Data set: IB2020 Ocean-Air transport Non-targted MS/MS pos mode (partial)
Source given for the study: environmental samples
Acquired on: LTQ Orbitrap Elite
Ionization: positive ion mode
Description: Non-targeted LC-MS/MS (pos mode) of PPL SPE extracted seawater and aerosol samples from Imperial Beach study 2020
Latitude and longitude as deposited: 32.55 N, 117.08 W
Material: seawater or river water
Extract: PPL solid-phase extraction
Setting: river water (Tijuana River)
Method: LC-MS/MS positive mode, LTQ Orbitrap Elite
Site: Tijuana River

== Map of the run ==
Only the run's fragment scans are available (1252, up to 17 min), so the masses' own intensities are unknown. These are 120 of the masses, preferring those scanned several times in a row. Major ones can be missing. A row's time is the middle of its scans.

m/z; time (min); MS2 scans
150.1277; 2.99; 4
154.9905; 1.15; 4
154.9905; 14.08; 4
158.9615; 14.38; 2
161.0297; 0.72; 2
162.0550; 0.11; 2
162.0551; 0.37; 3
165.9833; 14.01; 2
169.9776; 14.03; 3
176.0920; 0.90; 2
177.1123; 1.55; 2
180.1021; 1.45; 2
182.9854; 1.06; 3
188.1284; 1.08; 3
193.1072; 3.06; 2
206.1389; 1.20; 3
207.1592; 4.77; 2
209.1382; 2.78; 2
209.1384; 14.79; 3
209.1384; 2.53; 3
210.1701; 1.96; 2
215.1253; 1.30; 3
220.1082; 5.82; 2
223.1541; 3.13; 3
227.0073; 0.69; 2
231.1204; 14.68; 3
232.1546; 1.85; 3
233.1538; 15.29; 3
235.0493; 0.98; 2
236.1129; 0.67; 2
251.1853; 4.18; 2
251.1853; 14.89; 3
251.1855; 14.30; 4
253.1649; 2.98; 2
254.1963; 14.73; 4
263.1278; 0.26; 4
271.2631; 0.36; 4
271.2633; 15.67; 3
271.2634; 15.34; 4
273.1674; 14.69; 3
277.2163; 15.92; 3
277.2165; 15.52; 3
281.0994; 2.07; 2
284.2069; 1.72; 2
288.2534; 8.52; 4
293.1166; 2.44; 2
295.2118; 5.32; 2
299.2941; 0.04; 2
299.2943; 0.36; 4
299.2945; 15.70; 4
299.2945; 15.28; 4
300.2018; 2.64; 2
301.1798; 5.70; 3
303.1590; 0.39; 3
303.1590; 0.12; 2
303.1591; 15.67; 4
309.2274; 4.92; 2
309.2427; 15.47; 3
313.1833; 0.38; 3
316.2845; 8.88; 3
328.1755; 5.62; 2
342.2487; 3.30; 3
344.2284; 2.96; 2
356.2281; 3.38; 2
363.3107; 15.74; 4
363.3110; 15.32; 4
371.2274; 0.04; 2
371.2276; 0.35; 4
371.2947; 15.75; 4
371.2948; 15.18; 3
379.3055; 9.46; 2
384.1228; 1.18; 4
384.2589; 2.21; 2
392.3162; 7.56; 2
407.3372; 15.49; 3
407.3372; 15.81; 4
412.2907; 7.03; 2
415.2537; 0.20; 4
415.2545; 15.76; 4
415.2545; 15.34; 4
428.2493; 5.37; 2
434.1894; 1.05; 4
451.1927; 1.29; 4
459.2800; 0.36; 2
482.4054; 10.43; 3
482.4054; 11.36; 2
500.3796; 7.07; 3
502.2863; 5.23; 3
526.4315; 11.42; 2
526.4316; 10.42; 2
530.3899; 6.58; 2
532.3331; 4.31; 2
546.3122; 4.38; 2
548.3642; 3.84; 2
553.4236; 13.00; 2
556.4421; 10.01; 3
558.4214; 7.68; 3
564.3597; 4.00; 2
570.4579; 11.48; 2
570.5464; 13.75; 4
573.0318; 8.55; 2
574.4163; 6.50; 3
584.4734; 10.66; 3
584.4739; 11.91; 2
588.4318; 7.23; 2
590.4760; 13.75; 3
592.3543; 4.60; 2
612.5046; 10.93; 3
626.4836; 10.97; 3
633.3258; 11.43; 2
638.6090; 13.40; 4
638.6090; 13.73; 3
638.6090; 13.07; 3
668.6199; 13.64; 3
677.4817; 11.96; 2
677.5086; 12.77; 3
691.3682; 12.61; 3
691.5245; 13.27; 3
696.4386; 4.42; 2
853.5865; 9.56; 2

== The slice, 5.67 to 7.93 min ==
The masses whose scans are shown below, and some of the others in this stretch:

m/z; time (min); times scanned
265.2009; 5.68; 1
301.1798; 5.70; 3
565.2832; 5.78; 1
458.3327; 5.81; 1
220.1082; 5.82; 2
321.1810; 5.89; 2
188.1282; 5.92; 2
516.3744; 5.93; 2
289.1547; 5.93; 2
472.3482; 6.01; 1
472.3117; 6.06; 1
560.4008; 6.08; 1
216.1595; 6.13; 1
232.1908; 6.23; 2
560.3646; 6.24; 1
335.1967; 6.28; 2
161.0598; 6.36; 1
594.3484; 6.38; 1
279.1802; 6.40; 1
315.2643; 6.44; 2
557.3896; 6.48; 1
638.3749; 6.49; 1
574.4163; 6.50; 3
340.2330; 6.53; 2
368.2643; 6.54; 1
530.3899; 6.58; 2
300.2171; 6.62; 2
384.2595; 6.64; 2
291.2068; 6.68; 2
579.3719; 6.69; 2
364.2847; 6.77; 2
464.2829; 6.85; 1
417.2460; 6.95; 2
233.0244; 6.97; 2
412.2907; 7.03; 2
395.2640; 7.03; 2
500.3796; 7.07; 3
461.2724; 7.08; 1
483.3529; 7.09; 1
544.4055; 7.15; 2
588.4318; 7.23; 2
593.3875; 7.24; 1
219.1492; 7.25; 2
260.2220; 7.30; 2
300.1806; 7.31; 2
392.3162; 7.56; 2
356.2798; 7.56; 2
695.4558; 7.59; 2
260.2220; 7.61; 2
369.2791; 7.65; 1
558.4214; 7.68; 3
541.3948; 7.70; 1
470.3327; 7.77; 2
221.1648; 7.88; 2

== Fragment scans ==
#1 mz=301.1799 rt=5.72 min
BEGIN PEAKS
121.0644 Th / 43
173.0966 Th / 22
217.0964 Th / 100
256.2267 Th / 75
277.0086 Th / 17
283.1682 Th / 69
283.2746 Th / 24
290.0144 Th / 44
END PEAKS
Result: C19H25O3+; most likely C19H24O3 as [M+H]+. No structure assigned.

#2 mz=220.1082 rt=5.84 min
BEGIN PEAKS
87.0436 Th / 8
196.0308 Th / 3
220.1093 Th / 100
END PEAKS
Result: C11H14N3O2+; most likely C11H13N3O2 as [M+H]+. No structure assigned. This scan alone may not settle the call.
Annotated peaks:
- 87.0436 = C4H7O2+ (loss of C7H7N3)
- 220.1093 = precursor

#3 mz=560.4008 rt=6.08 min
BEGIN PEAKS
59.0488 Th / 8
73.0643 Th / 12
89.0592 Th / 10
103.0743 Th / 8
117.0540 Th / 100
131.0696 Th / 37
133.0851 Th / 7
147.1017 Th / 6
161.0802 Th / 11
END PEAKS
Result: C26H58NO11+; most likely C26H54O11 as [M+NH4]+. No structure assigned.
Annotated peaks:
- 59.0488 = C3H7O+
- 73.0643 = C4H9O+
- 89.0592 = C4H9O2+
- 103.0743 = C5H11O2+
- 117.0540 = C5H9O3+
- 131.0696 = C6H11O3+
- 147.1017 = C7H15O3+
- 161.0802 = C7H13O4+

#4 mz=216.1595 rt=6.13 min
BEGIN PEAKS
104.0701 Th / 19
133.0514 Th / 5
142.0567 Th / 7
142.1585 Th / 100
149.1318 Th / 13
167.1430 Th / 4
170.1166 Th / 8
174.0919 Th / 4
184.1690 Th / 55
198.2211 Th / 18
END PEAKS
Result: C11H22NO3+; most likely C11H21NO3 as [M+H]+. No structure assigned.
Annotated peaks:
- 104.0701 = C4H10NO2+ (loss of C7H12O)
- 142.1585 = C9H20N+ (loss of C2H2O3)
- 170.1166 = C9H16NO2+ (loss of C2H6O)

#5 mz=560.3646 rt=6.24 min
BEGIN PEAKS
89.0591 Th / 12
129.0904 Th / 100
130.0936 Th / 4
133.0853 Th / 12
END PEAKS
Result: C25H54NO12+; most likely C25H50O12 as [M+NH4]+. No structure assigned.
Annotated peaks:
- 89.0591 = C4H9O2+
- 129.0904 = C7H13O2+
Candidates for C25H50O12 [M+NH4]+, with the chance of each:
- 0.19 CCC(C)C(=O)OCCOCCOCCOCCOCCOCCOCCOCCOCCOCCO
- 0.07 CCCCC(=O)OCCOCCOCCOCCOCCOCCOCCOCCOCCOCCO (in silico)
- 0.05 CC(C)CC(=O)OCCOCCOCCOCCOCCOCCOCCOCCOCCOCCO (in silico)
- 0.69 other

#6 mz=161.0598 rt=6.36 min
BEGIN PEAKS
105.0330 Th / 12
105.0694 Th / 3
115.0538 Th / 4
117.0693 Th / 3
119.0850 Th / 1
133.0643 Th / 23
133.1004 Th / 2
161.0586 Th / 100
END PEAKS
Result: Ion formula C10H9O2+; adduct and structure open.
Annotated peaks:
- 105.0330 = C7H5O+ (loss of C3H4O)
- 105.0694 = C8H9+ (loss of C2O2)
- 115.0538 = C9H7+ (loss of CH2O2)
- 117.0693 = C9H9+ (loss of CO2)
- 133.0643 = C9H9O+ (loss of CO)
- 161.0586 = precursor

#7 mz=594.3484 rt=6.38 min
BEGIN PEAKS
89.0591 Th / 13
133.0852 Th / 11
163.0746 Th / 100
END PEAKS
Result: C28H52NO12+; most likely C28H48O12 as [M+NH4]+. No structure assigned.
Annotated peaks:
- 89.0591 = C4H9O2+
- 163.0746 = C10H11O2+
Candidates for C28H48O12 [M+NH4]+, with the chance of each:
- 0.21 O=C(Cc1ccccc1)OCCOCCOCCOCCOCCOCCOCCOCCOCCOCCO (in silico)
- 0.04 O=C(CCOCCOCCOCCOCCOCCOCCOCCOCCOCCO)OCc1ccccc1
- 0.75 other

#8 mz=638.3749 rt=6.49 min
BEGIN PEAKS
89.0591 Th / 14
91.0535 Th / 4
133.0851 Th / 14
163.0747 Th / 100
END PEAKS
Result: C30H56NO13+; most likely C30H52O13 as [M+NH4]+. No structure assigned.
Annotated peaks:
- 89.0591 = C4H9O2+
- 91.0535 = C7H7+
- 163.0747 = C10H11O2+
Candidates for C30H52O13 [M+NH4]+, with the chance of each:
- 0.18 O=C(Cc1ccccc1)OCCOCCOCCOCCOCCOCCOCCOCCOCCOCCOCCO (in silico)
- 0.82 other

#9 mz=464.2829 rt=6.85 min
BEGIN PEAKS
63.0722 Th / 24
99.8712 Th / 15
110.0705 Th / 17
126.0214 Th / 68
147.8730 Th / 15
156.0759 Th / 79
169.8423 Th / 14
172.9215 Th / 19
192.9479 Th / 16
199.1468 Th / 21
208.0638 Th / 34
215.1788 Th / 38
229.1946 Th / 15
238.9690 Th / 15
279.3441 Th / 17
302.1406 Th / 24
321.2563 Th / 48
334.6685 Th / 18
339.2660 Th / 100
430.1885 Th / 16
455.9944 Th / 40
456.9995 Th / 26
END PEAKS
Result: Ion formula C26H42NO4S+; adduct and structure open.
Annotated peaks:
- 126.0214 = C2H8NO3S+
- 199.1468 = C15H19+
- 208.0638 = C7H14NO4S+
- 215.1788 = C16H23+
- 229.1946 = C17H25+
- 302.1406 = C14H24NO4S+ (loss of C12H18)
- 321.2563 = C24H33+
- 339.2660 = C24H35O+ (loss of C2H7NO3S)
Candidates for C26H43NO5S [M+H-H2O]+, with the chance of each:
- 0.12 CC(CCC(=O)NCCS(=O)(=O)O)C1CCC2C3CC=C4CC(O)CCC4(C)C3CCC12C
- 0.10 CC(CCC(=O)NCCS(=O)(=O)O)C1CCC2=C3CCC4CC(O)CCC4(C)C3CCC21C
- 0.78 other

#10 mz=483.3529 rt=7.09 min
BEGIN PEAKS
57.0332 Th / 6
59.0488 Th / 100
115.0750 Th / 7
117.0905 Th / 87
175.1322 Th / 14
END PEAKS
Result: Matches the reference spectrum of PPG (8). Formula C24H50O9, ion [M+H]+, structure CC(O)COC(C)COC(C)COC(C)COC(C)COC(C)COC(C)COC(C)CO. Regioisomers cannot be ruled out by MS2.
Annotated peaks:
- 57.0332 = C3H5O+
- 59.0488 = C3H7O+
- 115.0750 = C6H11O2+
- 117.0905 = C6H13O2+
- 175.1322 = C9H19O3+

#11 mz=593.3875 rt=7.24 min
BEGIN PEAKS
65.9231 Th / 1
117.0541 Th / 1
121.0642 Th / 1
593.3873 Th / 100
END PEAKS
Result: C28H58NaO11+; most likely C28H58O11 as [M+Na]+. No structure assigned. This ion alone may not settle the call.
Annotated peaks:
- 117.0541 = C5H9O3+
- 121.0642 = C8H9O+
- 593.3873 = precursor

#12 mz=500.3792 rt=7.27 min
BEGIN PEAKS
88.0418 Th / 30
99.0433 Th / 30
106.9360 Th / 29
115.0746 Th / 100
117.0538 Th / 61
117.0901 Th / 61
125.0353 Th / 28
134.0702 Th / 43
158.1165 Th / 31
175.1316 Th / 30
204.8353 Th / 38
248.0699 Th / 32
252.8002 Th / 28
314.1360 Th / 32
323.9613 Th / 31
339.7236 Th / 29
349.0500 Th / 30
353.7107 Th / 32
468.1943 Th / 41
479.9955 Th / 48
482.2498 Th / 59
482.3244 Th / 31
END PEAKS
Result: Appears at about the same time as scan 10, and the two masses fit one molecule, C24H50O9, as [M+H]+ there and [M+NH4]+ here. That would make the ion C24H54NO9+.

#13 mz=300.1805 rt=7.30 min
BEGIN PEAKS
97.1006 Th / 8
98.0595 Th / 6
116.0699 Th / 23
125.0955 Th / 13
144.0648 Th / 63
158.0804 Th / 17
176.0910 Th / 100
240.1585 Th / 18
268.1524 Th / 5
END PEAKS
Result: Ion formula C15H26NO5+; adduct and structure open. Class: Carboxylic acids and derivatives.
Annotated peaks:
- 97.1006 = C7H13+
- 98.0595 = C5H8NO+
- 116.0699 = C5H10NO2+ (loss of C10H16O3)
- 125.0955 = C8H13O+ (loss of C7H13NO4)
- 144.0648 = C6H10NO3+ (loss of C9H16O2)
- 158.0804 = C7H12NO3+ (loss of C8H14O2)
- 176.0910 = C7H14NO4+ (loss of C8H12O)
- 240.1585 = C13H22NO3+ (loss of C2H4O2)
- 268.1524 = C14H22NO4+ (loss of CH4O)

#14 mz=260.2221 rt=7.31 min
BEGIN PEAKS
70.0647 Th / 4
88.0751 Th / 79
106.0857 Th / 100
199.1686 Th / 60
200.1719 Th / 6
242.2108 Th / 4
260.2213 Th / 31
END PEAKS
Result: [M+H]+ of C14H29NO3, probably N,N-bis(2-hydroxyethyl)decanamide, CCCCCCCCCC(=O)N(CCO)CCO.
Annotated peaks:
- 70.0647 = C4H8N+ (loss of C10H22O3)
- 88.0751 = C4H10NO+ (loss of C10H20O2)
- 106.0857 = C4H12NO2+ (*N(CCO)CCO)
- 199.1686 = C12H23O2+ (loss of C2H7NO)
- 242.2108 = C14H28NO2+ (loss of H2O)
- 260.2213 = precursor
Candidates for C14H29NO3 [M+H]+, with the chance of each:
- 0.77 N,N-bis(2-hydroxyethyl)decanamide, CCCCCCCCCC(=O)N(CCO)CCO
- 0.23 other

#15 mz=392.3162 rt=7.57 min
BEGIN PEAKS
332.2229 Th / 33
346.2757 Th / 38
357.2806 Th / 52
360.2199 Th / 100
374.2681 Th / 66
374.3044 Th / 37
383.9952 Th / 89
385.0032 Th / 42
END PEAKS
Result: Ion formula probably C24H42NO3+.

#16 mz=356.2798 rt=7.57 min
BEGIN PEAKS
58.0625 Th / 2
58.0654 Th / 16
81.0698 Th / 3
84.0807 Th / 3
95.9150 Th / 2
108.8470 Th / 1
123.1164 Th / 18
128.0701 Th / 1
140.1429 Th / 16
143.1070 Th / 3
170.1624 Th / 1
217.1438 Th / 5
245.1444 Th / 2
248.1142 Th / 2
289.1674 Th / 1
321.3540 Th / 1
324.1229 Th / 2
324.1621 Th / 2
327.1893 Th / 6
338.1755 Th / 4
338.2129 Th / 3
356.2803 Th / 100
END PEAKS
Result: Ranked ion formulas (unconfirmed): C20H38NO4+ 0.74. Assuming C20H38NO4+: fragment formulas: 140.1429 C9H18N+, 128.0701 C6H10NO2+, 123.1164 C9H15+, 84.0807 C5H10N+, 81.0698 C6H9+, 58.0654 C3H8N+. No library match.

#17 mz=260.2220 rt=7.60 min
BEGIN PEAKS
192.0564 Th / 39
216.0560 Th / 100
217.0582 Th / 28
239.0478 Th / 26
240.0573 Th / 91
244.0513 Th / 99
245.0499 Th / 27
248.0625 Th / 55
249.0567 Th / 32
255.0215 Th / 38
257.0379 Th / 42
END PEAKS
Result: Ion formula C14H30NO3+; adduct and structure open. This scan alone may not settle the call.

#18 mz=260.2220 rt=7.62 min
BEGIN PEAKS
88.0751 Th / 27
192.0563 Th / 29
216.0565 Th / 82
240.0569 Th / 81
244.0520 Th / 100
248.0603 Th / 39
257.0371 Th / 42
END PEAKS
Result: Ion formula C14H30NO3+; adduct and structure open. This scan alone may not settle the call.

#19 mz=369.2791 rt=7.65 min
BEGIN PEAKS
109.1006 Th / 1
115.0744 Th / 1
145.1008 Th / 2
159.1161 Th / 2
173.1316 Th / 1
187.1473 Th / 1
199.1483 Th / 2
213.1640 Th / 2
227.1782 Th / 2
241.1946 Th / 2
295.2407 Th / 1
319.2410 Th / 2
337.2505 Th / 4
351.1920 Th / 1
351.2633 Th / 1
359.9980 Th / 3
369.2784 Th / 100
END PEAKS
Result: C25H37O2+; most likely C25H40O4 as [M+H-2H2O]+. No structure assigned.
Annotated peaks:
- 109.1006 = C8H13+
- 115.0744 = C6H11O2+
- 145.1008 = C11H13+
- 159.1161 = C12H15+
- 173.1316 = C13H17+ (loss of C12H20O2)
- 187.1473 = C14H19+ (loss of C11H18O2)
- 227.1782 = C17H23+ (loss of C8H14O2)
- 241.1946 = C18H25+ (loss of C7H12O2)
- 295.2407 = C22H31+ (loss of C3H6O2)
- 319.2410 = C24H31+
- 337.2505 = C24H33O+ (loss of CH4O)
- 369.2784 = precursor

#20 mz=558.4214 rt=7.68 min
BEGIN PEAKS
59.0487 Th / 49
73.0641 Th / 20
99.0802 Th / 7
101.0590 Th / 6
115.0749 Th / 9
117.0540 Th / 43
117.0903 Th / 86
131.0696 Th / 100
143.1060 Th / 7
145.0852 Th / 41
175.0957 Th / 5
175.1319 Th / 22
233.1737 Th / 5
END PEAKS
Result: Tentatively PPG (9), CC(O)COC(C)COC(C)COC(C)COC(C)COC(C)COC(C)COC(C)COC(C)CO or a related isomer (C27H56O10, [M+NH4]+).
Annotated peaks:
- 59.0487 = C3H7O+
- 73.0641 = C4H9O+
- 99.0802 = C6H11O+
- 101.0590 = C5H9O2+
- 115.0749 = C6H11O2+
- 117.0540 = C5H9O3+
- 117.0903 = C6H13O2+
- 131.0696 = C6H11O3+
- 143.1060 = C8H15O2+
- 145.0852 = C7H13O3+
- 175.0957 = C8H15O4+
- 175.1319 = C9H19O3+
- 233.1737 = C12H25O4+
Candidates for C27H56O10 [M+NH4]+, with the chance of each:
- 0.47 PPG (9), CC(O)COC(C)COC(C)COC(C)COC(C)COC(C)COC(C)COC(C)COC(C)CO
- 0.53 other

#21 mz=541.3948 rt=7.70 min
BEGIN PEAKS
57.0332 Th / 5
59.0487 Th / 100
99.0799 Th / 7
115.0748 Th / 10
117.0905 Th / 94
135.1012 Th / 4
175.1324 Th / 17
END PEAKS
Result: Appears at about the same time as scan 20, and the two masses fit one molecule, C27H56O10, as [M+NH4]+ there and [M+H]+ here. C27H56O10, seen as [M+H]+. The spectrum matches PPG (9), CC(O)COC(C)COC(C)COC(C)COC(C)COC(C)COC(C)COC(C)COC(C)CO (MSI level 2). Stereochemistry is not determined.
Annotated peaks:
- 57.0332 = C3H5O+
- 59.0487 = C3H7O+
- 99.0799 = C6H11O+
- 115.0748 = C6H11O2+
- 117.0905 = C6H13O2+
- 175.1324 = C9H19O3+

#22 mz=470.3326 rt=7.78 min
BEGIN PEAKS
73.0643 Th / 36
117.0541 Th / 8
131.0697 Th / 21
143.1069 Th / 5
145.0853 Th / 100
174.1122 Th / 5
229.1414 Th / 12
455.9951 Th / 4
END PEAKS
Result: C22H48NO9+; most likely C22H44O9 as [M+NH4]+. No structure assigned.
Annotated peaks:
- 73.0643 = C4H9O+
- 117.0541 = C5H9O3+
- 131.0697 = C6H11O3+
- 143.1069 = C8H15O2+
- 145.0853 = C7H13O3+
- 174.1122 = C8H16NO3+
Candidates for C22H44O9 [M+NH4]+, with the chance of each:
- 0.13 CCOC(=O)CCOCCOCCOCCOCCOCCOCCOCC(C)CC
- 0.05 CCCCCOCCOCCOCCOCCOCCOCCOCCC(=O)OCC
- 0.82 other

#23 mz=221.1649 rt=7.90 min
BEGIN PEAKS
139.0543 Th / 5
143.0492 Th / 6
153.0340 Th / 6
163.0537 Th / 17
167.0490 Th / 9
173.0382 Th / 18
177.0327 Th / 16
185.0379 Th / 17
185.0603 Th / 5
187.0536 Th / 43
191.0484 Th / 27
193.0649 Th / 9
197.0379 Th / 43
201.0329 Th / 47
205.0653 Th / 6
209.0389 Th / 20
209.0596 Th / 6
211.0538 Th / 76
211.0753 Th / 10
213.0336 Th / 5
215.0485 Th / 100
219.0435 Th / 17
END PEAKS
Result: Ion formula C13H21N2O+; adduct and structure open. This scan alone may not settle the call.

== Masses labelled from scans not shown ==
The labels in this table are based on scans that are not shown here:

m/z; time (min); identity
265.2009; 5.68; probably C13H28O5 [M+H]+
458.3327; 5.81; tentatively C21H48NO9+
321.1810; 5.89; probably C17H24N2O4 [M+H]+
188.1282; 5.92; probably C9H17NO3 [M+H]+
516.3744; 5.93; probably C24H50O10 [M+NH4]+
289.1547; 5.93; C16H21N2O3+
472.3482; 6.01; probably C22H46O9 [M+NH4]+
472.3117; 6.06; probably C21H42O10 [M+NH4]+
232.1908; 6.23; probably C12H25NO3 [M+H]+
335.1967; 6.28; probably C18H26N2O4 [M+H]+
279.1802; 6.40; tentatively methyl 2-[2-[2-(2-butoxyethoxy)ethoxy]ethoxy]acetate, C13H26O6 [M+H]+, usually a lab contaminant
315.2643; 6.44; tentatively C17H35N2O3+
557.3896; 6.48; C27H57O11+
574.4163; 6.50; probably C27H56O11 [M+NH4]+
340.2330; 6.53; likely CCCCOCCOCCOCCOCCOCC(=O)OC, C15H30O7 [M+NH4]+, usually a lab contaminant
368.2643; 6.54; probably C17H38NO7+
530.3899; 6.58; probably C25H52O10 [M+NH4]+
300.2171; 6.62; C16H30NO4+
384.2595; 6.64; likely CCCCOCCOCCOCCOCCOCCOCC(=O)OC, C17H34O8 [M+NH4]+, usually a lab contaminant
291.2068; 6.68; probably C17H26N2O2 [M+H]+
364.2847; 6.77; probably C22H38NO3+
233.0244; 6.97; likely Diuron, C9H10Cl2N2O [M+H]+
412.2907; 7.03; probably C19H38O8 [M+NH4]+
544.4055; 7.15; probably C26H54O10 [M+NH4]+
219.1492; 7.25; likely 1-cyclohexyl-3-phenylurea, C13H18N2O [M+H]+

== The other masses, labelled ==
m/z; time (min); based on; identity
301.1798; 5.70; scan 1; probably C19H24O3 [M+H]+
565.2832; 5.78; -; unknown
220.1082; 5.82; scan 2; probably C11H13N3O2 [M+H]+
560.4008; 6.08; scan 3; probably C26H54O11 [M+NH4]+
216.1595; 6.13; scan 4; probably C11H21NO3 [M+H]+
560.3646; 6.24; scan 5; probably C25H50O12 [M+NH4]+
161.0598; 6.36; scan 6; C10H9O2+
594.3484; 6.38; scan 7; probably C28H48O12 [M+NH4]+
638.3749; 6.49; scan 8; probably C30H52O13 [M+NH4]+
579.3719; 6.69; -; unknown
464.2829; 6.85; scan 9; C26H42NO4S+
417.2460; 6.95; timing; probably [M+Na]+ of the molecule that gives 412.2907 (C19H38O8)
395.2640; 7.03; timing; probably [M+H]+ of the molecule that gives 412.2907 (C19H38O8)
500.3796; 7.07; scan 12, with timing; probably [M+NH4]+ of the molecule that gives 483.3529 (putatively PPG (8)), usually a lab contaminant
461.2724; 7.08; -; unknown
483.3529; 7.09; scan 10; putatively PPG (8), C24H50O9 [M+H]+, usually a lab contaminant
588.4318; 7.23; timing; probably [M+NH4]+ of the molecule that gives 593.3875 (C28H58O11)
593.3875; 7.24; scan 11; probably C28H58O11 [M+Na]+
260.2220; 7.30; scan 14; likely N,N-bis(2-hydroxyethyl)decanamide, C14H29NO3 [M+H]+, usually a lab contaminant
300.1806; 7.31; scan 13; C15H26NO5+
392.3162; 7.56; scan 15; tentatively C24H42NO3+
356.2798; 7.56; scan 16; unknown
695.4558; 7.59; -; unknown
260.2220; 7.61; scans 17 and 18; probably C14H30NO3+
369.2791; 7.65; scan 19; probably C25H40O4 [M+H-2H2O]+
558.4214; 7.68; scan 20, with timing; probably [M+NH4]+ of the molecule that gives 541.3948 (putatively PPG (9)), usually a lab contaminant
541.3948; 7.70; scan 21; putatively PPG (9), C27H56O10 [M+H]+, usually a lab contaminant
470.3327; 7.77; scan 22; probably C22H44O9 [M+NH4]+
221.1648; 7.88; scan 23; probably C13H21N2O+

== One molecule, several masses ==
- At 7.03 min, 3 masses probably come from one molecule, C19H38O8: 412.2907 [M+NH4]+, 395.2640 [M+H]+ and 417.2460 [M+Na]+.
- At 7.09 min, 2 masses probably come from one molecule, putatively PPG (8) (C24H50O9), usually a lab contaminant: 483.3529 [M+H]+ and 500.3796 [M+NH4]+.
- At 7.24 min, 2 masses probably come from one molecule, C28H58O11: 593.3875 [M+Na]+ and 588.4318 [M+NH4]+.
- At 7.70 min, 2 masses probably come from one molecule, putatively PPG (9) (C27H56O10), usually a lab contaminant: 541.3948 [M+H]+ and 558.4214 [M+NH4]+.